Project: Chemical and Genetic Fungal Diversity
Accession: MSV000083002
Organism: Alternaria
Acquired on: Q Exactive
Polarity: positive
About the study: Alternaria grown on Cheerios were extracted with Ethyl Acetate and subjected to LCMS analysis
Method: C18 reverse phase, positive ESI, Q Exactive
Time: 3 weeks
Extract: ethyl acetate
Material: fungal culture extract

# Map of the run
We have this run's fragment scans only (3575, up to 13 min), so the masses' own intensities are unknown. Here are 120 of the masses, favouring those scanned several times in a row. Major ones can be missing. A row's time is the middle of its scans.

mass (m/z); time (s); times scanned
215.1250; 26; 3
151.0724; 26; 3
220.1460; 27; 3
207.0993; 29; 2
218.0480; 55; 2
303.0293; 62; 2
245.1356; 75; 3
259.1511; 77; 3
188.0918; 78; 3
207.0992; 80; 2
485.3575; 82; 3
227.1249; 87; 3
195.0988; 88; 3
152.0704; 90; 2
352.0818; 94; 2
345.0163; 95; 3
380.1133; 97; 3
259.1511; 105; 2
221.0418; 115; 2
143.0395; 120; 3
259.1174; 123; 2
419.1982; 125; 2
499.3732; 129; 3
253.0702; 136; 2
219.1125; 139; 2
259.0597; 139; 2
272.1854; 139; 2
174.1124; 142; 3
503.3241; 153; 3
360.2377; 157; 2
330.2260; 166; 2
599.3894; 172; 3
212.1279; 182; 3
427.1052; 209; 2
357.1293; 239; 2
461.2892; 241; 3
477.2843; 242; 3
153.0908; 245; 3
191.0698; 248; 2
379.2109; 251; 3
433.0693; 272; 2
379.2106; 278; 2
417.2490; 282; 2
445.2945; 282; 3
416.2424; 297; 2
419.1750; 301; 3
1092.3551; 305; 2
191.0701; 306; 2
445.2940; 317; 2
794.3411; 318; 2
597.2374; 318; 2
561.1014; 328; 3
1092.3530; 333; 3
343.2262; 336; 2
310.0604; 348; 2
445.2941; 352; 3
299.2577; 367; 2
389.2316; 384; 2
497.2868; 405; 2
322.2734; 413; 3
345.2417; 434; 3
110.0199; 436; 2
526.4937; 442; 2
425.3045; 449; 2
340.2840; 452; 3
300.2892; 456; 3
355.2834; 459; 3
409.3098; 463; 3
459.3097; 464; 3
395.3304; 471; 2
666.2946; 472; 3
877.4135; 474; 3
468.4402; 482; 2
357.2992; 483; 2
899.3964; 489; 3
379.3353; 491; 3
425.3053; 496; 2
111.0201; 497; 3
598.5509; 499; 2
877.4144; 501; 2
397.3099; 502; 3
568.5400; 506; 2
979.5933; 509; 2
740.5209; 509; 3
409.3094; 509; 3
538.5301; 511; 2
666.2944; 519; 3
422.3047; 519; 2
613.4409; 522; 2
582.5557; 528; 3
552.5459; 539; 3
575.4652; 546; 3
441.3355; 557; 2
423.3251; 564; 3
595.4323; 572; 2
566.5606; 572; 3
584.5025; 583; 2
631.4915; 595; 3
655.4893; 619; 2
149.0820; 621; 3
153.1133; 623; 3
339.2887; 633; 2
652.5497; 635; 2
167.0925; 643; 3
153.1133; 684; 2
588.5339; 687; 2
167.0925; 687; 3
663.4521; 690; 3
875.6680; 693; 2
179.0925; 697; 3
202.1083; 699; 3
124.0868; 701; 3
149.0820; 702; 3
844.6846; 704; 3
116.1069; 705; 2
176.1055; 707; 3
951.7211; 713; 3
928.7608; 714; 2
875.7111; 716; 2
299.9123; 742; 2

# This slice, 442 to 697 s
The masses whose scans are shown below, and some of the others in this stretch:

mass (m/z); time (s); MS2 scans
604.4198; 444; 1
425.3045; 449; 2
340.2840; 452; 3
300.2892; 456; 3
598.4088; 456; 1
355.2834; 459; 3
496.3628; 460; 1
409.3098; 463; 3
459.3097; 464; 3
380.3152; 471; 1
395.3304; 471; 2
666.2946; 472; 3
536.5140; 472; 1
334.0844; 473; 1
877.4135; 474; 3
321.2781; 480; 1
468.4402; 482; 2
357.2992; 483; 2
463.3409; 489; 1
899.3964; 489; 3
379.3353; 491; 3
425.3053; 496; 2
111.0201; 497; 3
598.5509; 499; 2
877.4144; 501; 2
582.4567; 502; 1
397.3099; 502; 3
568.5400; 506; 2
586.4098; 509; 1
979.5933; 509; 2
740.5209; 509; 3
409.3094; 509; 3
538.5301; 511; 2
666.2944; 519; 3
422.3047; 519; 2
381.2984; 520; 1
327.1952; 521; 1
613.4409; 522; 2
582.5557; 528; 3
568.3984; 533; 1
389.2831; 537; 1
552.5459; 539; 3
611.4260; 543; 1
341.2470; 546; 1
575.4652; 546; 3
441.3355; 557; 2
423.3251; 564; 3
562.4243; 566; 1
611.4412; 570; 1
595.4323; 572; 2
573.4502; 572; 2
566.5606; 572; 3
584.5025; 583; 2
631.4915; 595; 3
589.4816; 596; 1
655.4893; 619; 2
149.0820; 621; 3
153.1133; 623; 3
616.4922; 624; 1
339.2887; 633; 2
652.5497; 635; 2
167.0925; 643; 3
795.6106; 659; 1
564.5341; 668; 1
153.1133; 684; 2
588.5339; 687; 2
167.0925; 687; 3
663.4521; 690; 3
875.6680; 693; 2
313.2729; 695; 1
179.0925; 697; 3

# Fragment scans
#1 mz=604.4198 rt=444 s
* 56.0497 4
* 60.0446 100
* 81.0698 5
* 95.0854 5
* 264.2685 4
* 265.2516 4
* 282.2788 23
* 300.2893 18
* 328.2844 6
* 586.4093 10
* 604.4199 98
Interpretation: Best ion formula, uncertain: C35H58NO7+.
Assigned peaks: 604.4199: C35H58NO7+ precursor | 586.4093: C35H56NO6+ (loss of H2O) | 328.2844: C19H38NO3+ | 300.2893: C18H38NO2+ | 282.2788: C18H36NO+ | 265.2516: C18H33O+ | 264.2685: C18H34N+ | 95.0854: C7H11+ | 81.0698: C6H9+ | 60.0446: C2H6NO+ | 56.0497: C3H6N+

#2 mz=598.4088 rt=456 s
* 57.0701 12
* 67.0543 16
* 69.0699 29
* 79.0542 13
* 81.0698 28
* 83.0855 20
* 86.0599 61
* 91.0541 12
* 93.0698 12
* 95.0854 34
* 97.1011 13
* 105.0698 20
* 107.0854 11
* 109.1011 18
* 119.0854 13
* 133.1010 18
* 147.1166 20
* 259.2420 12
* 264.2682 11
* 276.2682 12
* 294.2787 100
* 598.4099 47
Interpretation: Ion formula C36H56NO6+; adduct and structure open.
Assigned peaks: 598.4099: C36H56NO6+ precursor | 294.2787: C19H36NO+ | 276.2682: C19H34N+ | 264.2682: C18H34N+ | 259.2420: C19H31+ | 147.1166: C11H15+ | 133.1010: C10H13+ | 119.0854: C9H11+ | 109.1011: C8H13+ | 107.0854: C8H11+ | 105.0698: C8H9+ | 97.1011: C7H13+ | 95.0854: C7H11+ | 93.0698: C7H9+ | 91.0541: C7H7+ | 86.0599: C4H8NO+ | 83.0855: C6H11+ | 81.0698: C6H9+ | 79.0542: C6H7+ | 69.0699: C5H9+ | 67.0543: C5H7+ | 57.0701: C4H9+

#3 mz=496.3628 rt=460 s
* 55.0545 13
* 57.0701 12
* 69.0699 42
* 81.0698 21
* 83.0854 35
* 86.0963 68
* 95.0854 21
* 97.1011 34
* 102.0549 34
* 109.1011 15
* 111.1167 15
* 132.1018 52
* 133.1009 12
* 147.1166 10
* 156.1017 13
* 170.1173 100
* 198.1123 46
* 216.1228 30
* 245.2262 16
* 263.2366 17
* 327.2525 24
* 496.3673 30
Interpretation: Best ion formula, uncertain: C28H50NO6+.
Assigned peaks: 496.3673: C28H50NO6+ precursor | 327.2525: C19H35O4+ | 263.2366: C18H31O+ | 245.2262: C18H29+ | 216.1228: C10H18NO4+ | 198.1123: C10H16NO3+ | 170.1173: C9H16NO2+ | 156.1017: C8H14NO2+ | 147.1166: C11H15+ | 133.1009: C10H13+ | 132.1018: C6H14NO2+ | 111.1167: C8H15+ | 109.1011: C8H13+ | 102.0549: C4H8NO2+ | 97.1011: C7H13+ | 95.0854: C7H11+ | 86.0963: C5H12N+ | 83.0854: C6H11+ | 81.0698: C6H9+ | 69.0699: C5H9+ | 57.0701: C4H9+ | 55.0545: C4H7+

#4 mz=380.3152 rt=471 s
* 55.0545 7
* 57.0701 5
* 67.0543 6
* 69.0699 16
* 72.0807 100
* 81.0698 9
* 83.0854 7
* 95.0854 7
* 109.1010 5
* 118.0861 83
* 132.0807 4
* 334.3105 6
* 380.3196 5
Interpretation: Likely formula C23H41NO3 ([M+H]+, ion C23H42NO3+). Class: Carboxylic acids and derivatives.
Assigned peaks: 380.3196: C23H42NO3+ precursor | 334.3105: C22H40NO+ (loss of CH2O2) | 132.0807: C9H10N+ | 118.0861: C5H12NO2+ | 109.1010: C8H13+ | 95.0854: C7H11+ | 83.0854: C6H11+ | 81.0698: C6H9+ | 72.0807: C4H10N+ | 69.0699: C5H9+ | 67.0543: C5H7+ | 57.0701: C4H9+ | 55.0545: C4H7+

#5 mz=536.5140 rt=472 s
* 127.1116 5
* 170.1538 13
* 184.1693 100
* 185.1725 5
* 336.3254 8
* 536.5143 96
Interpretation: Likely formula C33H65N3O2 ([M+H]+, ion C33H66N3O2+). Class: Fatty Acyls.
Assigned peaks: 536.5143: C33H66N3O2+ precursor | 336.3254: C22H42NO+ | 184.1693: C11H22NO+ | 170.1538: C10H20NO+ | 127.1116: C8H15O+
Structure candidates for C33H65N3O2 [M+H]+, most likely first: CCCCCCCCC=CCCCCCCCC(=O)NCCCCNCCCNC(=O)CCCCCCC (in silico): 0.08 | CCCCCCCCC=CCCCCCCCC(=O)NCCCCN(CCCN)C(=O)CCCCCCC (in silico): 0.03 | something else: 0.89

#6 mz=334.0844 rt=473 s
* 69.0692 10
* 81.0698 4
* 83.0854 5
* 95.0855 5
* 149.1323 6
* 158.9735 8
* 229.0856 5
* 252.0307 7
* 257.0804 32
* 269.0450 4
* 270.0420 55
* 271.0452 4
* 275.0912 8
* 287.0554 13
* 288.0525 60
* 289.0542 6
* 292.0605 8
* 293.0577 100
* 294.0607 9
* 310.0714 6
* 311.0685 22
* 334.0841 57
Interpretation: Low-mass fragments fit 69.0692 C5H9+.

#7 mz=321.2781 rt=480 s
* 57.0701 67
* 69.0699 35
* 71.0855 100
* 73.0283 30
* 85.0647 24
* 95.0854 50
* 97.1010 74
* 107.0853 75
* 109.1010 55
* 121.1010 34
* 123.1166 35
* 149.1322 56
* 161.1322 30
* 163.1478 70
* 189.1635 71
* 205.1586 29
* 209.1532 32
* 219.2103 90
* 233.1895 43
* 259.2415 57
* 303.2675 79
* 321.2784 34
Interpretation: Ion formula C21H37O2+; adduct and structure open.
Assigned peaks: 321.2784: C21H37O2+ precursor | 303.2675: C21H35O+ (loss of H2O) | 259.2415: C19H31+ (loss of C2H6O2) | 233.1895: C16H25O+ (loss of C5H12O) | 219.2103: C16H27+ | 209.1532: C13H21O2+ | 205.1586: C14H21O+ | 189.1635: C14H21+ | 163.1478: C12H19+ | 161.1322: C12H17+ | 149.1322: C11H17+ | 123.1166: C9H15+ | 121.1010: C9H13+ | 109.1010: C8H13+ | 107.0853: C8H11+ | 97.1010: C7H13+ | 95.0854: C7H11+ | 85.0647: C5H9O+ | 73.0283: C3H5O2+ | 71.0855: C5H11+ | 69.0699: C5H9+ | 57.0701: C4H9+

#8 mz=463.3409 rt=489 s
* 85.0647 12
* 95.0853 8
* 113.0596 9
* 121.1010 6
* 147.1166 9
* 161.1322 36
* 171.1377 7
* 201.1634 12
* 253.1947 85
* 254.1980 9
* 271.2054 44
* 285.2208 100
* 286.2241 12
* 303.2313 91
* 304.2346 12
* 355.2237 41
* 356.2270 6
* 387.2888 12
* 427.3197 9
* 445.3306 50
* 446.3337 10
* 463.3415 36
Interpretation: Ion formula C28H47O5+; adduct and structure open.
Assigned peaks: 463.3415: C28H47O5+ precursor | 445.3306: C28H45O4+ (loss of H2O) | 427.3197: C28H43O3+ (loss of 2 H2O) | 387.2888: C25H39O3+ (loss of C3H8O2) | 303.2313: C20H31O2+ | 285.2208: C20H29O+ | 271.2054: C19H27O+ | 253.1947: C19H25+ | 201.1634: C15H21+ | 171.1377: C10H19O2+ | 161.1322: C12H17+ | 147.1166: C11H15+ | 121.1010: C9H13+ | 113.0596: C6H9O2+ | 95.0853: C7H11+ | 85.0647: C5H9O+

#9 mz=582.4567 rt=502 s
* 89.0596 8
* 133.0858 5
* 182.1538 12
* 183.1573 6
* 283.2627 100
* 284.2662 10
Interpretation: Likely CCCCCCCCCCCCCCCC(=O)OCCOCCOCCOCCOCCOCCOCCO or a close isomer (C30H60O9, [M+NH4]+). Class: Fatty Acyls.
Assigned peaks: 283.2627: C18H35O2+ | 182.1538: C11H20NO+ | 133.0858: C6H13O3+ | 89.0596: C4H9O2+

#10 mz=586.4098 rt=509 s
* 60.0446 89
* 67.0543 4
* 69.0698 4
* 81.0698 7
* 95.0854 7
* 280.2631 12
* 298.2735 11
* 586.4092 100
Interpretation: Ion formula C35H56NO6+; adduct and structure open.
Assigned peaks: 586.4092: C35H56NO6+ precursor | 298.2735: C18H36NO2+ | 280.2631: C18H34NO+ | 95.0854: C7H11+ | 81.0698: C6H9+ | 69.0698: C5H9+ | 67.0543: C5H7+ | 60.0446: C2H6NO+

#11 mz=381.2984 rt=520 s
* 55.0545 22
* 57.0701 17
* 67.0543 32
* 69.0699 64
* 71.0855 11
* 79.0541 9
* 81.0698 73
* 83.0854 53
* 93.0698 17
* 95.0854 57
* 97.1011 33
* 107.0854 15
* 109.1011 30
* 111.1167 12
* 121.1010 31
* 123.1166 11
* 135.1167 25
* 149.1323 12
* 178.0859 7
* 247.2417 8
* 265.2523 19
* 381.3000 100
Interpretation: Ion formula C23H41O4+; adduct and structure open. Class: Glycerolipids.
Assigned peaks: 381.3000: C23H41O4+ precursor | 265.2523: C18H33O+ | 247.2417: C18H31+ | 149.1323: C11H17+ | 135.1167: C10H15+ | 123.1166: C9H15+ | 121.1010: C9H13+ | 111.1167: C8H15+ | 109.1011: C8H13+ | 107.0854: C8H11+ | 97.1011: C7H13+ | 95.0854: C7H11+ | 93.0698: C7H9+ | 83.0854: C6H11+ | 81.0698: C6H9+ | 79.0541: C6H7+ | 71.0855: C5H11+ | 69.0699: C5H9+ | 67.0543: C5H7+ | 57.0701: C4H9+ | 55.0545: C4H7+

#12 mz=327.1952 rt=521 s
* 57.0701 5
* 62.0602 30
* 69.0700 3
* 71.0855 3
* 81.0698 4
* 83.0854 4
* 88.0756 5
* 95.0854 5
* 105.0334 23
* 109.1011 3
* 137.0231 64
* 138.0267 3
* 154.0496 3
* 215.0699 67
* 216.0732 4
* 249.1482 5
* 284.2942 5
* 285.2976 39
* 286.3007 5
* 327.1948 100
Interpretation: [M+H]+ of C21H26O3: Octabenzone, CCCCCCCCOc1ccc(C(=O)c2ccccc2)c(O)c1, or an isomer much like it. Class: Benzene and substituted derivatives.
Assigned peaks: 327.1948: C21H27O3+ precursor | 249.1482: C15H21O3+ (loss of C6H6) | 215.0699: C13H11O3+ | 137.0231: C7H5O3+ | 109.1011: C8H13+ | 105.0334: C7H5O+ | 95.0854: C7H11+ | 83.0854: C6H11+ | 81.0698: C6H9+ | 71.0855: C5H11+ | 69.0700: C5H9+ | 57.0701: C4H9+
Structure candidates for C21H26O3 [M+H]+, most likely first: Octabenzone, CCCCCCCCOc1ccc(C(=O)c2ccccc2)c(O)c1: 0.31 | something else: 0.69

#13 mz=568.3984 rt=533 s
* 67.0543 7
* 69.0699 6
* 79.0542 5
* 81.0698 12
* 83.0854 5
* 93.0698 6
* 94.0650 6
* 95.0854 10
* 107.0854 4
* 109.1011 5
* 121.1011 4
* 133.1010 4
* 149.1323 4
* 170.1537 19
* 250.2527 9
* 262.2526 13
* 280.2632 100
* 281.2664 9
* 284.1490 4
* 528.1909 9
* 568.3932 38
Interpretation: Best ion formula, uncertain: C35H54NO5+.
Assigned peaks: 568.3932: C35H54NO5+ precursor | 284.1490: C14H22NO5+ | 280.2632: C18H34NO+ | 262.2526: C18H32N+ | 250.2527: C17H32N+ | 170.1537: C10H20NO+ | 149.1323: C11H17+ | 133.1010: C10H13+ | 121.1011: C9H13+ | 109.1011: C8H13+ | 107.0854: C8H11+ | 95.0854: C7H11+ | 94.0650: C6H8N+ | 93.0698: C7H9+ | 83.0854: C6H11+ | 81.0698: C6H9+ | 79.0542: C6H7+ | 69.0699: C5H9+ | 67.0543: C5H7+

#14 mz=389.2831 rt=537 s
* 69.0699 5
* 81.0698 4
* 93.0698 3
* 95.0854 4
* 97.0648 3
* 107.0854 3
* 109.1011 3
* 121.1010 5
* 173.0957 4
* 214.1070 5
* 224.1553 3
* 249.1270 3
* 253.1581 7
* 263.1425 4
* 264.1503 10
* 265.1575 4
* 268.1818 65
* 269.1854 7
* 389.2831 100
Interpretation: Best ion formula, uncertain: C28H37O+. This ion alone may not settle the call.
Assigned peaks: 389.2831: C28H37O+ precursor | 268.1818: C19H24O+• | 265.1575: C19H21O+ | 264.1503: C19H20O+• | 263.1425: C19H19O+ | 253.1581: C18H21O+ | 249.1270: C18H17O+ | 173.0957: C12H13O+ | 121.1010: C9H13+ | 109.1011: C8H13+ | 107.0854: C8H11+ | 97.0648: C6H9O+ | 95.0854: C7H11+ | 93.0698: C7H9+ | 81.0698: C6H9+ | 69.0699: C5H9+

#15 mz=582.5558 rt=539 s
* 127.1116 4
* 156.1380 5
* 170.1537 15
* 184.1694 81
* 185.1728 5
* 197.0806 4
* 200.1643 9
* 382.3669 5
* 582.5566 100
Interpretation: Best ion formula, uncertain: C35H72N3O3+.
Assigned peaks: 582.5566: C35H72N3O3+ precursor | 382.3669: C24H48NO2+ | 200.1643: C11H22NO2+ | 184.1694: C11H22NO+ | 170.1537: C10H20NO+ | 156.1380: C9H18NO+ | 127.1116: C8H15O+

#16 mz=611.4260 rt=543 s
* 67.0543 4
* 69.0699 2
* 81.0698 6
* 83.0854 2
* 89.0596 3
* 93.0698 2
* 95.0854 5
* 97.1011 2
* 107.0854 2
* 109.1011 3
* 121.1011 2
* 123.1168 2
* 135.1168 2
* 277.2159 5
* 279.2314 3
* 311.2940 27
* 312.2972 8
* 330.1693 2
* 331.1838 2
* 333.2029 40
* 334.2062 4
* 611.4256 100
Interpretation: Ion formula C36H60NaO6+; adduct and structure open. This ion alone may not settle the call.
Assigned peaks: 611.4256: C36H60NaO6+ precursor | 333.2029: C18H30NaO4+ | 311.2940: C20H39O2+ | 279.2314: C18H31O2+ | 277.2159: C18H29O2+ | 135.1168: C10H15+ | 123.1168: C9H15+ | 121.1011: C9H13+ | 109.1011: C8H13+ | 107.0854: C8H11+ | 97.1011: C7H13+ | 95.0854: C7H11+ | 93.0698: C7H9+ | 83.0854: C6H11+ | 81.0698: C6H9+ | 69.0699: C5H9+ | 67.0543: C5H7+

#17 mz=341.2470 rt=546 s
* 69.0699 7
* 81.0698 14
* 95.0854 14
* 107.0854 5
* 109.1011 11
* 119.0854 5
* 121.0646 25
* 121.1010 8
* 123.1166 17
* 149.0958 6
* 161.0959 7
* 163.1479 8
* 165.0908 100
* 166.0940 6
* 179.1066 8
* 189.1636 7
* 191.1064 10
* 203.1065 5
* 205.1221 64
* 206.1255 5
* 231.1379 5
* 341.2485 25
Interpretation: Ion formula C23H33O2+; adduct and structure open.
Assigned peaks: 341.2485: C23H33O2+ precursor | 231.1379: C15H19O2+ | 205.1221: C13H17O2+ | 203.1065: C13H15O2+ | 191.1064: C12H15O2+ | 189.1636: C14H21+ | 179.1066: C11H15O2+ | 165.0908: C10H13O2+ | 163.1479: C12H19+ | 161.0959: C11H13O+ | 149.0958: C10H13O+ | 123.1166: C9H15+ | 121.1010: C9H13+ | 121.0646: C8H9O+ | 119.0854: C9H11+ | 109.1011: C8H13+ | 107.0854: C8H11+ | 95.0854: C7H11+ | 81.0698: C6H9+ | 69.0699: C5H9+

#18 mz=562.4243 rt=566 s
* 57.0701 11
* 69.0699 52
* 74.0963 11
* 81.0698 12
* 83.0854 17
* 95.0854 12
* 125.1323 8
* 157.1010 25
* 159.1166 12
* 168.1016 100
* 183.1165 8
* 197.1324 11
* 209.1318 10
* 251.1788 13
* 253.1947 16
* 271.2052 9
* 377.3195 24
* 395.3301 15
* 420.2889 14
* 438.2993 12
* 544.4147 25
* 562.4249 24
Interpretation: Formula only (level 4): ion C37H56NO3+; adduct uncertain.
Assigned peaks: 562.4249: C37H56NO3+ precursor | 544.4147: C37H54NO2+ (loss of H2O) | 438.2993: C28H40NO3+ | 420.2889: C28H38NO2+ | 395.3301: C28H43O+ | 377.3195: C28H41+ | 271.2052: C19H27O+ | 253.1947: C19H25+ | 251.1788: C19H23+ | 209.1318: C16H17+ | 197.1324: C15H17+ | 183.1165: C14H15+ | 168.1016: C9H14NO2+ | 159.1166: C12H15+ | 157.1010: C12H13+ | 125.1323: C9H17+ | 95.0854: C7H11+ | 83.0854: C6H11+ | 81.0698: C6H9+ | 74.0963: C4H12N+ | 69.0699: C5H9+ | 57.0701: C4H9+

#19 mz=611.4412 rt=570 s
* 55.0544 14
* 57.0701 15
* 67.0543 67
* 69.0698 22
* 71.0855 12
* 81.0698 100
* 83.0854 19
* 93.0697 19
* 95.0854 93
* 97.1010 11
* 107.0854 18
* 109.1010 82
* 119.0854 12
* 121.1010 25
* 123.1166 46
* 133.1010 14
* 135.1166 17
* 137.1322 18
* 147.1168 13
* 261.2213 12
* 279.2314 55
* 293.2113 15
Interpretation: Formula candidates: C37H59N2O5+ 0.66. Assuming C37H59N2O5+: assigned product ions: 293.2113 C18H29O3+, 279.2314 C18H31O2+, 261.2213 C18H29O+, 147.1168 C11H15+, 137.1322 C10H17+, 135.1166 C10H15+, 133.1010 C10H13+, 123.1166 C9H15+, 121.1010 C9H13+, 119.0854 C9H11+, 109.1010 C8H13+, 107.0854 C8H11+, 97.1010 C7H13+, 95.0854 C7H11+, 93.0697 C7H9+, 83.0854 C6H11+, 81.0698 C6H9+, 71.0855 C5H11+, 69.0698 C5H9+, 67.0543 C5H7+, 57.0701 C4H9+, 55.0544 C4H7+.

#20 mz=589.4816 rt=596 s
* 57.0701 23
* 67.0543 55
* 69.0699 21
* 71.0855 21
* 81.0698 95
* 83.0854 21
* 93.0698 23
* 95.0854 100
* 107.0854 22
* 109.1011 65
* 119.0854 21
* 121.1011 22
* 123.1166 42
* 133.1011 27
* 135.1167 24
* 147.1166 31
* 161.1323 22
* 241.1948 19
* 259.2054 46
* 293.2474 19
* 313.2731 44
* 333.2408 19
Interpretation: Level 4: C37H65O5+.
Assigned peaks: 333.2408: C21H33O3+ | 313.2731: C19H37O3+ | 293.2474: C19H33O2+ | 259.2054: C18H27O+ | 241.1948: C18H25+ | 161.1323: C12H17+ | 147.1166: C11H15+ | 135.1167: C10H15+ | 133.1011: C10H13+ | 123.1166: C9H15+ | 121.1011: C9H13+ | 119.0854: C9H11+ | 109.1011: C8H13+ | 107.0854: C8H11+ | 95.0854: C7H11+ | 93.0698: C7H9+ | 83.0854: C6H11+ | 81.0698: C6H9+ | 71.0855: C5H11+ | 69.0699: C5H9+ | 67.0543: C5H7+ | 57.0701: C4H9+

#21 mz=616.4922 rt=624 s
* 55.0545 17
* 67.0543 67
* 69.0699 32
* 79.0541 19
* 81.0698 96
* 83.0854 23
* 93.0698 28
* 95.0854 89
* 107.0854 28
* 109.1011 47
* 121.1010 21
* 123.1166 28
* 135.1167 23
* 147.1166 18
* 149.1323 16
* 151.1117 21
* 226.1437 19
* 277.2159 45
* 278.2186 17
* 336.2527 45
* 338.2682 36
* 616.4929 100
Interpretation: Best ion formula, uncertain: C38H66NO5+.
Assigned peaks: 616.4929: C38H66NO5+ precursor | 338.2682: C20H36NO3+ | 336.2527: C20H34NO3+ | 277.2159: C18H29O2+ | 226.1437: C12H20NO3+ | 151.1117: C10H15O+ | 149.1323: C11H17+ | 147.1166: C11H15+ | 135.1167: C10H15+ | 123.1166: C9H15+ | 121.1010: C9H13+ | 109.1011: C8H13+ | 107.0854: C8H11+ | 95.0854: C7H11+ | 93.0698: C7H9+ | 83.0854: C6H11+ | 81.0698: C6H9+ | 79.0541: C6H7+ | 69.0699: C5H9+ | 67.0543: C5H7+ | 55.0545: C4H7+

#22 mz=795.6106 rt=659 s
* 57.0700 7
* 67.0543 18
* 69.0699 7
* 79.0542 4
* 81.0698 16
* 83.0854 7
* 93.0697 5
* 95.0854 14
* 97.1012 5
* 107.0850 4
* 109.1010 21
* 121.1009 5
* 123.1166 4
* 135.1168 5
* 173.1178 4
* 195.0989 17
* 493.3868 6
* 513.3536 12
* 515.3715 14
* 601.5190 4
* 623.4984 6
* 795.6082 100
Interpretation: Best ion formula, uncertain: C48H84NaO7+.
Assigned peaks: 795.6082: C48H84NaO7+ precursor | 623.4984: C39H68NaO4+ | 601.5190: C39H69O4+ | 513.3536: C30H50NaO5+ | 195.0989: C9H16NaO3+ | 173.1178: C9H17O3+ | 135.1168: C10H15+ | 123.1166: C9H15+ | 121.1009: C9H13+ | 109.1010: C8H13+ | 107.0850: C8H11+ | 97.1012: C7H13+ | 95.0854: C7H11+ | 93.0697: C7H9+ | 83.0854: C6H11+ | 81.0698: C6H9+ | 79.0542: C6H7+ | 69.0699: C5H9+ | 67.0543: C5H7+ | 57.0700: C4H9+

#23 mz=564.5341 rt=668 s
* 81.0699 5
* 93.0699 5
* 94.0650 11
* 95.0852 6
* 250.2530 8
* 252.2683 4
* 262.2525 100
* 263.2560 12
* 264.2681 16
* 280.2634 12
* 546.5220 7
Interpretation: Likely formula C36H69NO3 ([M+H]+, ion C36H70NO3+). Class: Sphingolipids.
Assigned peaks: 546.5220: C36H68NO2+ (loss of H2O) | 280.2634: C18H34NO+ | 264.2681: C18H34N+ | 262.2525: C18H32N+ | 252.2683: C17H34N+ | 250.2530: C17H32N+ | 95.0852: C7H11+ | 94.0650: C6H8N+ | 93.0699: C7H9+ | 81.0699: C6H9+

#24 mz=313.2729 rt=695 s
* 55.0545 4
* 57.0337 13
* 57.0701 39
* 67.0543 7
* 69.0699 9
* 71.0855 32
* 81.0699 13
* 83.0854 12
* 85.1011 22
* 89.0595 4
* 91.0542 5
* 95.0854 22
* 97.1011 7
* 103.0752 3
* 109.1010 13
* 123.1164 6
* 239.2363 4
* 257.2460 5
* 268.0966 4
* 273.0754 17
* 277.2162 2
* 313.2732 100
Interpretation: [M+H-H2O]+ of MG 16:0, C19H38O4.
Assigned peaks: 313.2732: C19H37O3+ precursor | 239.2363: C16H31O+ (loss of C3H6O2) | 123.1164: C9H15+ | 109.1010: C8H13+ | 103.0752: C5H11O2+ | 97.1011: C7H13+ | 95.0854: C7H11+ | 91.0542: C7H7+ | 85.1011: C6H13+ | 83.0854: C6H11+ | 81.0699: C6H9+ | 71.0855: C5H11+ | 69.0699: C5H9+ | 67.0543: C5H7+ | 57.0701: C4H9+ | 57.0337: C3H5O+ | 55.0545: C4H7+

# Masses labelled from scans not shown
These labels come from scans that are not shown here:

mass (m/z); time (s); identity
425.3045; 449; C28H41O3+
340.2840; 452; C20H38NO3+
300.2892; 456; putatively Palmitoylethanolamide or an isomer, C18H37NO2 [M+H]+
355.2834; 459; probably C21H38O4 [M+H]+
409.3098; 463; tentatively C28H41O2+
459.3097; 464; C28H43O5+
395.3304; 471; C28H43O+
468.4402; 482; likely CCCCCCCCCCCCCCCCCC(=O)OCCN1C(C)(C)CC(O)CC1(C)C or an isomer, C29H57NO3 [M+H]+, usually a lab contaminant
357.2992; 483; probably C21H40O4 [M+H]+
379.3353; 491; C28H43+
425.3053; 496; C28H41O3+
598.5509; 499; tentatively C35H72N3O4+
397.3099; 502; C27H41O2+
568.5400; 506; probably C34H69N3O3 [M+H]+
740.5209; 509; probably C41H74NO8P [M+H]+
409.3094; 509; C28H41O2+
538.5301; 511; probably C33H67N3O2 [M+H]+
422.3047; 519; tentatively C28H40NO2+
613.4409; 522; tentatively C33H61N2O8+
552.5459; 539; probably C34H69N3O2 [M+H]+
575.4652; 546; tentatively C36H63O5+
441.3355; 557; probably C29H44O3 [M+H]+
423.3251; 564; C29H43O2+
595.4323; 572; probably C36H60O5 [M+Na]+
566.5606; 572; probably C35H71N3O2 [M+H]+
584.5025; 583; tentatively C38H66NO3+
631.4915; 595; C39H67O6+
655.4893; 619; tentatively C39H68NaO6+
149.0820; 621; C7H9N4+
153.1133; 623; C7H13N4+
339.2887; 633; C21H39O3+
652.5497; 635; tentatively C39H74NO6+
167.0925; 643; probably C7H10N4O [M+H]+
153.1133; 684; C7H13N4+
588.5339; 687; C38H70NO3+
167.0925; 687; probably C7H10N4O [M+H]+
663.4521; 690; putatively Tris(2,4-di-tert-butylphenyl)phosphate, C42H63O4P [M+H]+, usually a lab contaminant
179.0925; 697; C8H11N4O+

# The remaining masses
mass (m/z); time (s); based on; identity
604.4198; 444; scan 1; tentatively C35H58NO7+
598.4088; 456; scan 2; C36H56NO6+
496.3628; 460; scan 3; tentatively C28H50NO6+
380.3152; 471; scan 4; probably C23H41NO3 [M+H]+
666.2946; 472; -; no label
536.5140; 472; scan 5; probably C33H65N3O2 [M+H]+
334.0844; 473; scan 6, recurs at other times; no label (perhaps background, or a peak's tail)
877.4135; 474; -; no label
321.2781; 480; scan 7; C21H37O2+
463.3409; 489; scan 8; C28H47O5+
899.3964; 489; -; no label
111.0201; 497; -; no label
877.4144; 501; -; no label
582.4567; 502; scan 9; likely CCCCCCCCCCCCCCCC(=O)OCCOCCOCCOCCOCCOCCOCCO or an isomer, C30H60O9 [M+NH4]+, usually a lab contaminant
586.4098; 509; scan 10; C35H56NO6+
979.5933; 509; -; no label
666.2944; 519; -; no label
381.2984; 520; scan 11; C23H41O4+
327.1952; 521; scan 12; Octabenzone or an isomer, C21H26O3 [M+H]+, usually a lab contaminant
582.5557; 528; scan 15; tentatively C35H72N3O3+
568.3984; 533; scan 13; tentatively C35H54NO5+
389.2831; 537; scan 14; tentatively C28H37O+
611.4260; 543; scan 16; probably C36H60NaO6+
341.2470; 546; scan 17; C23H33O2+
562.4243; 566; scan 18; C37H56NO3+
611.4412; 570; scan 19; no label
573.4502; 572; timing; probably [M+H]+ of the molecule that gives 595.4323 (C36H60O5)
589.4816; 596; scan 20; C37H65O5+
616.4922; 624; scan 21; tentatively C38H66NO5+
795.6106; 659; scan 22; tentatively C48H84NaO7+
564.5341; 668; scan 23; probably C36H69NO3 [M+H]+
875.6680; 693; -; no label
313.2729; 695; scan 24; MG 16:0, C19H38O4 [M+H-H2O]+

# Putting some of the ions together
- At 572 s, 2 masses probably come from one molecule, C36H60O5: 595.4323 [M+Na]+ and 573.4502 [M+H]+.